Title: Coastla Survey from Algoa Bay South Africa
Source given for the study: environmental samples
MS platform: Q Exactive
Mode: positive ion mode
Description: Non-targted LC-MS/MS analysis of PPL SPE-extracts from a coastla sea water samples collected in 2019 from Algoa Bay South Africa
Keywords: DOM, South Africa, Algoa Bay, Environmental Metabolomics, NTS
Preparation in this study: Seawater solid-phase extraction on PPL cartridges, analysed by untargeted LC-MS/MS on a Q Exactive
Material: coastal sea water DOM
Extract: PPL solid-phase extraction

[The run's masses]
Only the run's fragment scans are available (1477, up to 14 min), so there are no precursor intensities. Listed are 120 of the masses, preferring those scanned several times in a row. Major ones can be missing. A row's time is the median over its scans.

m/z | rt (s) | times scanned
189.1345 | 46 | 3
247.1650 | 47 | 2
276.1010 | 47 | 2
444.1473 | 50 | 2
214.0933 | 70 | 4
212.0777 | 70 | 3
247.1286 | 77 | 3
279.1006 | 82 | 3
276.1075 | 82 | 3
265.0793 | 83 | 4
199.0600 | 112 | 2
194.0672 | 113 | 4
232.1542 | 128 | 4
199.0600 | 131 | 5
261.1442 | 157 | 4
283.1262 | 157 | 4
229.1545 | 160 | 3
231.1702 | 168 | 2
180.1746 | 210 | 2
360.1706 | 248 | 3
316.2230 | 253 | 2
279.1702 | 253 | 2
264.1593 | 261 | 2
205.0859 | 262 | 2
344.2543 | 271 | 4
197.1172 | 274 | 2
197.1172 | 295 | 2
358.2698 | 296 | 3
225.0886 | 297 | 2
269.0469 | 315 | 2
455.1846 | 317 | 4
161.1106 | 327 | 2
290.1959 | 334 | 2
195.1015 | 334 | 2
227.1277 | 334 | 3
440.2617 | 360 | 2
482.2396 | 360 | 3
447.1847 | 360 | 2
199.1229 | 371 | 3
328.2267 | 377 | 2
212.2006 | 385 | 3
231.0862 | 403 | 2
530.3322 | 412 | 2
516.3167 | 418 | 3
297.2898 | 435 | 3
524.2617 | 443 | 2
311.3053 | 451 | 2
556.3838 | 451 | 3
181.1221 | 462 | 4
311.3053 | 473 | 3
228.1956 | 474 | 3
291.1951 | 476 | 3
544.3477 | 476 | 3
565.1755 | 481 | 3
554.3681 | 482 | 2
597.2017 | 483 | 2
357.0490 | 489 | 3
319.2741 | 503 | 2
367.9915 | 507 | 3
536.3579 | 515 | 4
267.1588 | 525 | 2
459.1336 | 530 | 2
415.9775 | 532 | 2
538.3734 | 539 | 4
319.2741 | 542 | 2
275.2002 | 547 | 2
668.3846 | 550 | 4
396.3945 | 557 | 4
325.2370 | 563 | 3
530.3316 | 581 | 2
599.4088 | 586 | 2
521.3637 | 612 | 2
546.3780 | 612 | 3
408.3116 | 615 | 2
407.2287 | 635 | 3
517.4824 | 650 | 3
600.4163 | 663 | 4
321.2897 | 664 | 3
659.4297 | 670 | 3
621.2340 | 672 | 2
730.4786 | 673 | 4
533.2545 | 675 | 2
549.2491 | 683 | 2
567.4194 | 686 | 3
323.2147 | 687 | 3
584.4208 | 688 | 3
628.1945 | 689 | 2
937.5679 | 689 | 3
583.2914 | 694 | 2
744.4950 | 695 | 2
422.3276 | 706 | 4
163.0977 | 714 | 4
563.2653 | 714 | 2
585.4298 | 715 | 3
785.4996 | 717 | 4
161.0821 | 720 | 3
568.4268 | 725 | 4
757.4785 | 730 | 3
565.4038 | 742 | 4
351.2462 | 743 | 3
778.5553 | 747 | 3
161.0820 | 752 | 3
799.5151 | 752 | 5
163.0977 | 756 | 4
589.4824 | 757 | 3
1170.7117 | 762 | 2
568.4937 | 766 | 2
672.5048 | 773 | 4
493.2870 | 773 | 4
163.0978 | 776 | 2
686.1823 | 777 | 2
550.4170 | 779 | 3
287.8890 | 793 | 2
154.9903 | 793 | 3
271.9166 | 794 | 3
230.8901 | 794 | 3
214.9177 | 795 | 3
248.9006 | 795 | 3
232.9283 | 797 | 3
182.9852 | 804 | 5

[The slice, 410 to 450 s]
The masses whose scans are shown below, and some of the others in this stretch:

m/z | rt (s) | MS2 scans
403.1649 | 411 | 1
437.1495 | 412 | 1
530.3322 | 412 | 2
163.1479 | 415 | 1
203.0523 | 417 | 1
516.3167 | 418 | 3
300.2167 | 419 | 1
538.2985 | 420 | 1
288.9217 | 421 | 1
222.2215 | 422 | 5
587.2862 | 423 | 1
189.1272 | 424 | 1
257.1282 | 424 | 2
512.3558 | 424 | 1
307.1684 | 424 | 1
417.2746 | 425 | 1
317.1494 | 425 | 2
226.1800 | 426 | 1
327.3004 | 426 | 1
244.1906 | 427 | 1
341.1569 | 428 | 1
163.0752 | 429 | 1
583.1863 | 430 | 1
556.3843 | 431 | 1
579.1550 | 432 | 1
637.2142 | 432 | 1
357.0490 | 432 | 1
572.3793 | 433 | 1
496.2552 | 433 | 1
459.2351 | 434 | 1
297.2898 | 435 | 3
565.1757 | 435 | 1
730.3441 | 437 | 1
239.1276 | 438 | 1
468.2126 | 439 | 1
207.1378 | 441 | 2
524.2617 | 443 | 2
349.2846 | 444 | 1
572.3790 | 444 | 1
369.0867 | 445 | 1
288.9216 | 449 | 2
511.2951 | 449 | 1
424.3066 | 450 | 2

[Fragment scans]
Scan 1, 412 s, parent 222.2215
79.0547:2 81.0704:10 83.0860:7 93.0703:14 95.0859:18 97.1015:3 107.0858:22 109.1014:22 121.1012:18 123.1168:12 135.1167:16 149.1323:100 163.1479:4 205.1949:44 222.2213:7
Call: Ion formula C15H28N+; adduct and structure open.
Peak assignments:
- 81.0704: C6H9+
- 83.0860: C6H11+
- 93.0703: C7H9+
- 95.0859: C7H11+
- 107.0858: C8H11+
- 109.1014: C8H13+
- 121.1012: C9H13+
- 123.1168: C9H15+ (C6H13N lost)
- 135.1167: C10H15+ (C5H13N lost)
- 149.1323: C11H17+ (C4H11N lost)
- 205.1949: C15H25+ (NH3 lost)
- 222.2213: precursor

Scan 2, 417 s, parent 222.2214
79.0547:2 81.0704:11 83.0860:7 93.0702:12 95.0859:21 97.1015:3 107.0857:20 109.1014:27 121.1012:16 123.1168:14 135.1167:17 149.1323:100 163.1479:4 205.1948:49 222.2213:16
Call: Ion formula C15H28N+; adduct and structure open.
Peak assignments:
- 81.0704: C6H9+
- 83.0860: C6H11+
- 93.0702: C7H9+
- 95.0859: C7H11+
- 107.0857: C8H11+
- 109.1014: C8H13+
- 121.1012: C9H13+
- 123.1168: C9H15+ (C6H13N lost)
- 135.1167: C10H15+ (C5H13N lost)
- 149.1323: C11H17+ (C4H11N lost)
- 205.1948: C15H25+ (NH3 lost)
- 222.2213: precursor

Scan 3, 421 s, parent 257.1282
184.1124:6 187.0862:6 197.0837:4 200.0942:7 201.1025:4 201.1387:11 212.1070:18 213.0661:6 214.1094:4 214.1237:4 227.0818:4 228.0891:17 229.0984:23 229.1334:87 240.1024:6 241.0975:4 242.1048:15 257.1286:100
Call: Ion formula C15H17N2O2+; adduct and structure open. Possibly formed in the source.
Peak assignments:
- 184.1124: C13H14N+ (C2H3NO2 lost)
- 187.0862: C11H11N2O+ (C4H6O lost)
- 201.1025: C12H13N2O+ (C3H4O lost)
- 201.1387: C13H17N2+ (C2O2 lost)
- 212.1070: C14H14NO+ (CH3NO lost)
- 213.0661: C12H9N2O2+ (C3H8 lost)
- 214.1237: C14H16NO+ (HNCO lost)
- 227.0818: C13H11N2O2+ (C2H6 lost)
- 228.0891: C13H12N2O2+•
- 229.1334: C14H17N2O+ (CO lost)
- 240.1024: C15H14NO2+ (NH3 lost)
- 241.0975: C14H13N2O2+ (CH4 lost)
- 242.1048: C14H14N2O2+•
- 257.1286: precursor

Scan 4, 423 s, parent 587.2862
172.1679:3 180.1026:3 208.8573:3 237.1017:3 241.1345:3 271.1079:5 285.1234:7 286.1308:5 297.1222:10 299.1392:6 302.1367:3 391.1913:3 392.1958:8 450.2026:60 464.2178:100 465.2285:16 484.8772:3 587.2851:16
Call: C33H39N4O6+; most likely C33H38N4O6 as [M+H]+. No structure assigned. Likely class: Tetrapyrroles and derivatives.
Peak assignments:
- 271.1079: C15H15N2O3+
- 285.1234: C16H17N2O3+
- 299.1392: C17H19N2O3+
- 450.2026: C25H28N3O5+
- 464.2178: C26H30N3O5+
- 587.2851: precursor

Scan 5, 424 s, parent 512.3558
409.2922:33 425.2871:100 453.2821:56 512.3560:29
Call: Losses from the precursor: C3H9N to 453.2821. Formula candidates: C26H51NNaO7+, score 0.29; C32H50NO2S+, score 0.13.

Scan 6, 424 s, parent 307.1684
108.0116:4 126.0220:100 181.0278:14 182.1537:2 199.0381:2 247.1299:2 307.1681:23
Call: Tentative composition C13H27N2O4S+.
Peak assignments:
- 126.0220: C2H8NO3S+
- 181.0278: C4H9N2O4S+
- 307.1681: precursor

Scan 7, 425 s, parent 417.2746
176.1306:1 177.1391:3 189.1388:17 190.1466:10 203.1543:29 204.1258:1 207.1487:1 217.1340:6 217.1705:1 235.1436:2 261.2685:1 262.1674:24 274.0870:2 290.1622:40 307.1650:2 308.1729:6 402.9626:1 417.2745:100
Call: Formula candidates: C24H37N2O4+, score 0.71. The first would be C24H36N2O4 as [M+H]+. Assuming C24H37N2O4+: assigned ions: 307.1650 C16H23N2O4+, 217.1340 C13H17N2O+, 203.1543 C13H19N2+, 189.1388 C12H17N2+, 177.1391 C11H17N2+.

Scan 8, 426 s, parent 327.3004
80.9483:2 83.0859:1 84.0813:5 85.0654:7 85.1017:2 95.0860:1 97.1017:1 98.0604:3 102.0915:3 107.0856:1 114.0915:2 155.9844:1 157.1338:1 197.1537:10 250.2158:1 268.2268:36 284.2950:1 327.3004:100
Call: Ion formula C19H39N2O2+; adduct and structure open.
Peak assignments:
- 84.0813: C5H10N+
- 85.0654: C5H9O+
- 85.1017: C6H13+
- 98.0604: C5H8NO+
- 102.0915: C5H12NO+
- 114.0915: C6H12NO+
- 197.1537: C12H21O2+
- 268.2268: C16H30NO2+ (C3H9N lost)
- 327.3004: precursor

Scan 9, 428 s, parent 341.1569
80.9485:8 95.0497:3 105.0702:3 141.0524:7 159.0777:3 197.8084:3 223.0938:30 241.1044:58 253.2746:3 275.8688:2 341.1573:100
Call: C15H26NaO7+; most likely C15H26O7 as [M+Na]+. No structure assigned.
Peak assignments:
- 95.0497: C6H7O+
- 105.0702: C8H9+
- 141.0524: C5H10NaO3+
- 159.0777: C9H12NaO+
- 223.0938: C10H16NaO4+
- 241.1044: C10H18NaO5+
- 341.1573: precursor

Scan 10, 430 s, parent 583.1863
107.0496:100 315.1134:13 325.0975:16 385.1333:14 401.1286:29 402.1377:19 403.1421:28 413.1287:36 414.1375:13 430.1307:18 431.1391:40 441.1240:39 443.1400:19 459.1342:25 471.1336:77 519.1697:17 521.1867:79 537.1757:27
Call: Small ions: 107.0496 C7H7O+. Formula candidates: C36H27N2O6+, score 0.30.

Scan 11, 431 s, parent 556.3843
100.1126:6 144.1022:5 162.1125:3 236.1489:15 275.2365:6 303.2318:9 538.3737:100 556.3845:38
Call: Tentative composition C30H54NO8+.
Peak assignments:
- 100.1126: C6H14N+
- 144.1022: C7H14NO2+
- 236.1489: C10H22NO5+
- 275.2365: C19H31O+
- 303.2318: C20H31O2+
- 538.3737: C30H52NO7+ (H2O lost)
- 556.3845: precursor

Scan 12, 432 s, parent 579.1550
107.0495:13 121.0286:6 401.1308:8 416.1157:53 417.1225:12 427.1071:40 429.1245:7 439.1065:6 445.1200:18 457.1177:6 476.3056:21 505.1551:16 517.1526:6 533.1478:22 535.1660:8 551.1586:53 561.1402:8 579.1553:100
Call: Losses from the precursor: CO2 to 535.1660, C2H2O3 to 505.1551. Small ions: 107.0495 C7H7O+.

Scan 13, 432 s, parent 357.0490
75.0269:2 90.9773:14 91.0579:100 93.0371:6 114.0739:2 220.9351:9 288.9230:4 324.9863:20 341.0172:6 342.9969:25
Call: Formula candidates: C15H18ClN2O2S2+, score 0.20.

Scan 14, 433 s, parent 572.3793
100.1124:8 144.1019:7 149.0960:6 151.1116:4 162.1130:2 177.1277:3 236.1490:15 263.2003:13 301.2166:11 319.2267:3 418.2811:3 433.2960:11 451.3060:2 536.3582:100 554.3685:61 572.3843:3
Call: Tentative composition C30H54NO9+.
Peak assignments:
- 100.1124: C6H14N+
- 144.1019: C7H14NO2+
- 149.0960: C10H13O+
- 151.1116: C10H15O+
- 236.1490: C10H22NO5+
- 263.2003: C17H27O2+
- 301.2166: C20H29O2+
- 536.3582: C30H50NO7+ (2 H2O lost)
- 554.3685: C30H52NO8+ (H2O lost)
- 572.3843: precursor

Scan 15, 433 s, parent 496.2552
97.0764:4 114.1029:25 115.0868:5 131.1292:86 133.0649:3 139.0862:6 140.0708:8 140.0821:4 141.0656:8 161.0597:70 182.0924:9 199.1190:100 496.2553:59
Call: Small ions: 141.0656 C6H9N2O2+, 140.0708 C7H10NO2+, 131.1292 C5H15N4+, 114.1029 C5H12N3+. Formula candidates: C26H34N5O5+, score 0.31.

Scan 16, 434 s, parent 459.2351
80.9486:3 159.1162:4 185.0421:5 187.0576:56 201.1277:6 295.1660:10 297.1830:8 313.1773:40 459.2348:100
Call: C24H36NaO7+; most likely C24H36O7 as [M+Na]+. No structure assigned.
Peak assignments:
- 159.1162: C12H15+
- 185.0421: C6H10NaO5+
- 187.0576: C6H12NaO5+
- 201.1277: C14H17O+
- 297.1830: C18H26NaO2+
- 313.1773: C18H26NaO3+
- 459.2348: precursor

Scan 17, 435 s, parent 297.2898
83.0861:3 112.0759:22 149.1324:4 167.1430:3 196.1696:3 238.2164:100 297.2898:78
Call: Ion formula C18H37N2O+; adduct and structure open.
Peak assignments:
- 112.0759: C6H10NO+
- 238.2164: C15H28NO+ (C3H9N lost)
- 297.2898: precursor

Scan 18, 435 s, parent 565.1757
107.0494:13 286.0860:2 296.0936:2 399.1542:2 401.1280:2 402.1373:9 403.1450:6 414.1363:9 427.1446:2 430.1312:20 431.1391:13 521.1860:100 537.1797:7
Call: Losses from the precursor: CO2 to 521.1860. Small ions: 107.0494 C7H7O+.

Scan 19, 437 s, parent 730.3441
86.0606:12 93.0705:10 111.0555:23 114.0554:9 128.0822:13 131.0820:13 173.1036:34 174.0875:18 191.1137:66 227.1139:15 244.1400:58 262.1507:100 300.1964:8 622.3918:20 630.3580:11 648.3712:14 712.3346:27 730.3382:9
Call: Level 4: C40H48FN5O5S | [M+H]+.
Peak assignments:
- 86.0606: C4H8NO+
- 111.0555: C5H7N2O+
- 114.0554: C5H8NO2+
- 128.0822: C5H10N3O+
- 131.0820: C5H11N2O2+
- 173.1036: C6H13N4O2+
- 174.0875: C6H12N3O3+
- 191.1137: C6H15N4O3+
- 227.1139: C9H15N4O3+
- 244.1400: C9H18N5O3+
- 622.3918: C39H49FN5O+
- 648.3712: C40H47FN5O2+ (H2O3S lost)
- 712.3346: C40H47FN5O4S+ (H2O lost)
- 730.3382: precursor

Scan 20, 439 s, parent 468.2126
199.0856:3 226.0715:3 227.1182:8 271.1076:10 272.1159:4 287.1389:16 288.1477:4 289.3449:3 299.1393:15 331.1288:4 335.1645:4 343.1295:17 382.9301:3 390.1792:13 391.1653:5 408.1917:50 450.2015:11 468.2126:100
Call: C25H30N3O6+; most likely C25H29N3O6 as [M+H]+. No structure assigned.
Peak assignments:
- 226.0715: C10H12NO5+
- 227.1182: C14H15N2O+
- 271.1076: C15H15N2O3+
- 287.1389: C16H19N2O3+
- 299.1393: C17H19N2O3+
- 331.1288: C17H19N2O5+
- 335.1645: C22H23O3+
- 343.1295: C18H19N2O5+
- 390.1792: C20H26N2O6+•
- 391.1653: C23H23N2O4+ (C2H7NO2 lost)
- 408.1917: C23H26N3O4+ (C2H4O2 lost)
- 450.2015: C25H28N3O5+ (H2O lost)
- 468.2126: precursor
Candidates for C25H29N3O6 [M+H]+, with the chance of each:
- CCC1=C(C)C(=Cc2[nH]c(C=C3NC(=O)C(C)=C3CCC(=O)O)c(CCC(=O)O)c2C)NC1=O (in silico): 0.10
- CCC1=C(C)C(=O)NC1=Cc1[nH]c(C=C2NC(=O)C(C)=C2CCC(=O)O)c(CCC(=O)O)c1C (in silico): 0.03
- something else: 0.87

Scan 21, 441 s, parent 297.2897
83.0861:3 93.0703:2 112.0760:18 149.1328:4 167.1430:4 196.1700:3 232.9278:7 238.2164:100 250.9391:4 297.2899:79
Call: Ion formula C18H37N2O+; adduct and structure open.
Peak assignments:
- 112.0760: C6H10NO+
- 149.1328: C11H17+
- 238.2164: C15H28NO+ (C3H9N lost)
- 297.2899: precursor

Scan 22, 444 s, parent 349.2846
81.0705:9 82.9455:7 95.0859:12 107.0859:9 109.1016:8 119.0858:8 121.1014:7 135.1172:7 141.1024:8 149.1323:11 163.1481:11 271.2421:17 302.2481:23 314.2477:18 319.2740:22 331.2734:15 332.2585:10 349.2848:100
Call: C21H37N2O2+; most likely C21H36N2O2 as [M+H]+. No structure assigned.
Peak assignments:
- 81.0705: C6H9+
- 95.0859: C7H11+
- 107.0859: C8H11+
- 109.1016: C8H13+
- 119.0858: C9H11+
- 121.1014: C9H13+
- 135.1172: C10H15+
- 141.1024: C7H13N2O+
- 149.1323: C11H17+
- 163.1481: C12H19+
- 271.2421: C20H31+ (CH6N2O2 lost)
- 302.2481: C20H32NO+ (CH5NO lost)
- 314.2477: C21H32NO+ (H2O + NH3 lost)
- 319.2740: C20H35N2O+ (CH2O lost)
- 332.2585: C21H34NO2+ (NH3 lost)
- 349.2848: precursor

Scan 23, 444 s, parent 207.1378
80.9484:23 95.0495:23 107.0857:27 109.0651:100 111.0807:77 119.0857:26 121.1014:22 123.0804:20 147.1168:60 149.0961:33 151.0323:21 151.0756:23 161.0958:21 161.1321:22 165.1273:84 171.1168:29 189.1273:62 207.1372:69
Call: Ion formula C13H19O2+; adduct and structure open.
Peak assignments:
- 95.0495: C6H7O+
- 107.0857: C8H11+
- 109.0651: C7H9O+ (C6H10O lost)
- 111.0807: C7H11O+ (C6H8O lost)
- 119.0857: C9H11+ (C4H8O2 lost)
- 121.1014: C9H13+ (C4H6O2 lost)
- 123.0804: C8H11O+ (C5H8O lost)
- 147.1168: C11H15+ (C2H4O2 lost)
- 149.0961: C10H13O+ (C3H6O lost)
- 151.0756: C9H11O2+ (C4H8 lost)
- 161.0958: C11H13O+ (C2H6O lost)
- 161.1321: C12H17+ (CH2O2 lost)
- 165.1273: C11H17O+ (C2H2O lost)
- 171.1168: C13H15+ (2 H2O lost)
- 189.1273: C13H17O+ (H2O lost)
- 207.1372: precursor

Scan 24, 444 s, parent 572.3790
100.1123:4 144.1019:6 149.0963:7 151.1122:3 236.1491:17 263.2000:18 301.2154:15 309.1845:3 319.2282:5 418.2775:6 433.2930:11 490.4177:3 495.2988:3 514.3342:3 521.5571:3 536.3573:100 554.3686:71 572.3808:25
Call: Tentative composition C30H54NO9+.
Peak assignments:
- 100.1123: C6H14N+
- 144.1019: C7H14NO2+
- 149.0963: C10H13O+
- 236.1491: C10H22NO5+
- 263.2000: C17H27O2+
- 319.2282: C20H31O3+
- 536.3573: C30H50NO7+ (2 H2O lost)
- 554.3686: C30H52NO8+ (H2O lost)
- 572.3808: precursor

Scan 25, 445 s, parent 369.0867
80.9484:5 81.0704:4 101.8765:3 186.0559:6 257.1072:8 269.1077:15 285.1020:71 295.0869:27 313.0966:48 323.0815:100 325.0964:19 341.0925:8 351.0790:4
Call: C22H13N2O4+; most likely C22H12N2O4 as [M+H]+. No structure assigned.
Peak assignments:
- 269.1077: C19H13N2+ (C3O4 lost)
- 285.1020: C19H13N2O+ (C3O3 lost)
- 295.0869: C20H11N2O+ (C2H2O3 lost)
- 313.0966: C20H13N2O2+ (C2O2 lost)
- 323.0815: C21H11N2O2+ (CH2O2 lost)
- 325.0964: C21H13N2O2+ (CO2 lost)
- 341.0925: C21H13N2O3+ (CO lost)
Candidates for C22H12N2O4 [M+H]+, with the chance of each:
- O=C1C(O)=C(c2c[nH]c3ccccc23)C(=O)C(O)=C1c1c[nH]c2ccc#cc12 (in silico): 0.08
- O=C1OC2=C(c3c[nH]c4ccccc34)C(=O)OC2=C1c1c[nH]c2ccccc12 (in silico): 0.04
- something else: 0.88

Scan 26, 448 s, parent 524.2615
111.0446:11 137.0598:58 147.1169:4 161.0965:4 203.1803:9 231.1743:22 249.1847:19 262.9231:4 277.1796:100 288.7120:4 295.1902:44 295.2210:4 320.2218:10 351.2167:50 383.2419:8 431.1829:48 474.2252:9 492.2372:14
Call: Losses from the precursor: CH4O to 492.2372. Formula candidates: C23H43NO10P+, score 0.50; C28H39NNaO7+, score 0.28. Assuming C23H43NO10P+: assigned ions: 492.2372 C22H39NO9P+, 474.2252 C22H37NO8P+, 431.1829 C20H32O8P+, 351.2167 C20H31O5+, 320.2218 C19H30NO3+, 295.1902 C17H27O4+, 277.1796 C17H25O3+, 249.1847 C16H25O2+, 231.1743 C16H23O+, 203.1803 C15H23+, 147.1169 C11H15+, 137.0598 C8H9O2+, 111.0446 C6H7O2+.

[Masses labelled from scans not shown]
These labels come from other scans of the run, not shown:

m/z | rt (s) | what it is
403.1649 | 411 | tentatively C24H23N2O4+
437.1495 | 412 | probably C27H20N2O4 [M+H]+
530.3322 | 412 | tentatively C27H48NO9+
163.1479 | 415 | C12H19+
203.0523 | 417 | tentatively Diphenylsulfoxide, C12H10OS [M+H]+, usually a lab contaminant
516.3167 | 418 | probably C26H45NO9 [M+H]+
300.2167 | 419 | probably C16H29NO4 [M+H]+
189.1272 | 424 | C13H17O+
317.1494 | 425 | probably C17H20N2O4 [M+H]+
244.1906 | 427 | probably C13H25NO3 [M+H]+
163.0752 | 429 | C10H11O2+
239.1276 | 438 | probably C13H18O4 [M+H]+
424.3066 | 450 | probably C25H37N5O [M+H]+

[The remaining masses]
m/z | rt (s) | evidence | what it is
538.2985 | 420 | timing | probably [M+Na]+ of the molecule that gives 516.3167 (C26H45NO9)
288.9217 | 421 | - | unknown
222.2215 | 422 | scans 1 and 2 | C15H28N+
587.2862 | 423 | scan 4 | probably C33H38N4O6 [M+H]+
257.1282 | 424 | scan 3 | C15H17N2O2+
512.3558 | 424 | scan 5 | unknown
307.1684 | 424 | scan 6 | tentatively C13H27N2O4S+
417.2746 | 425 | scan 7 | unknown
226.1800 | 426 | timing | probably [M+H-H2O]+ of the molecule that gives 244.1906 (C13H25NO3)
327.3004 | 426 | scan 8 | C19H39N2O2+
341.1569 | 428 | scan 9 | probably C15H26O7 [M+Na]+
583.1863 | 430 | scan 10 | unknown
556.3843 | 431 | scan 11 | tentatively C30H54NO8+
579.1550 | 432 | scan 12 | unknown
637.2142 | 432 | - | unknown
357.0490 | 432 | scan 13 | unknown
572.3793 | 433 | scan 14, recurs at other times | tentatively C30H54NO9+ (perhaps background, or a peak's tail)
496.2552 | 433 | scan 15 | unknown
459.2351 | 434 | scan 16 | probably C24H36O7 [M+Na]+
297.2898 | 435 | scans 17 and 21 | C18H37N2O+
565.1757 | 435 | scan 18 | unknown
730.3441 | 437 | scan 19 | probably C40H48FN5O5S [M+H]+
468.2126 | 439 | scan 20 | probably C25H29N3O6 [M+H]+
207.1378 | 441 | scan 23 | C13H19O2+
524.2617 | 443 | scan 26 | unknown
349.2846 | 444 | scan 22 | probably C21H36N2O2 [M+H]+
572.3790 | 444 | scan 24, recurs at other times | tentatively C30H54NO9+ (perhaps background, or a peak's tail)
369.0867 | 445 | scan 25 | probably C22H12N2O4 [M+H]+
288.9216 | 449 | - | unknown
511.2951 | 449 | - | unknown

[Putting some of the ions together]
- At 418 s, 2 masses probably come from one molecule, C26H45NO9: 516.3167 [M+H]+ and 538.2985 [M+Na]+.
- At 427 s, 2 masses probably come from one molecule, C13H25NO3: 244.1906 [M+H]+ and 226.1800 [M+H-H2O]+.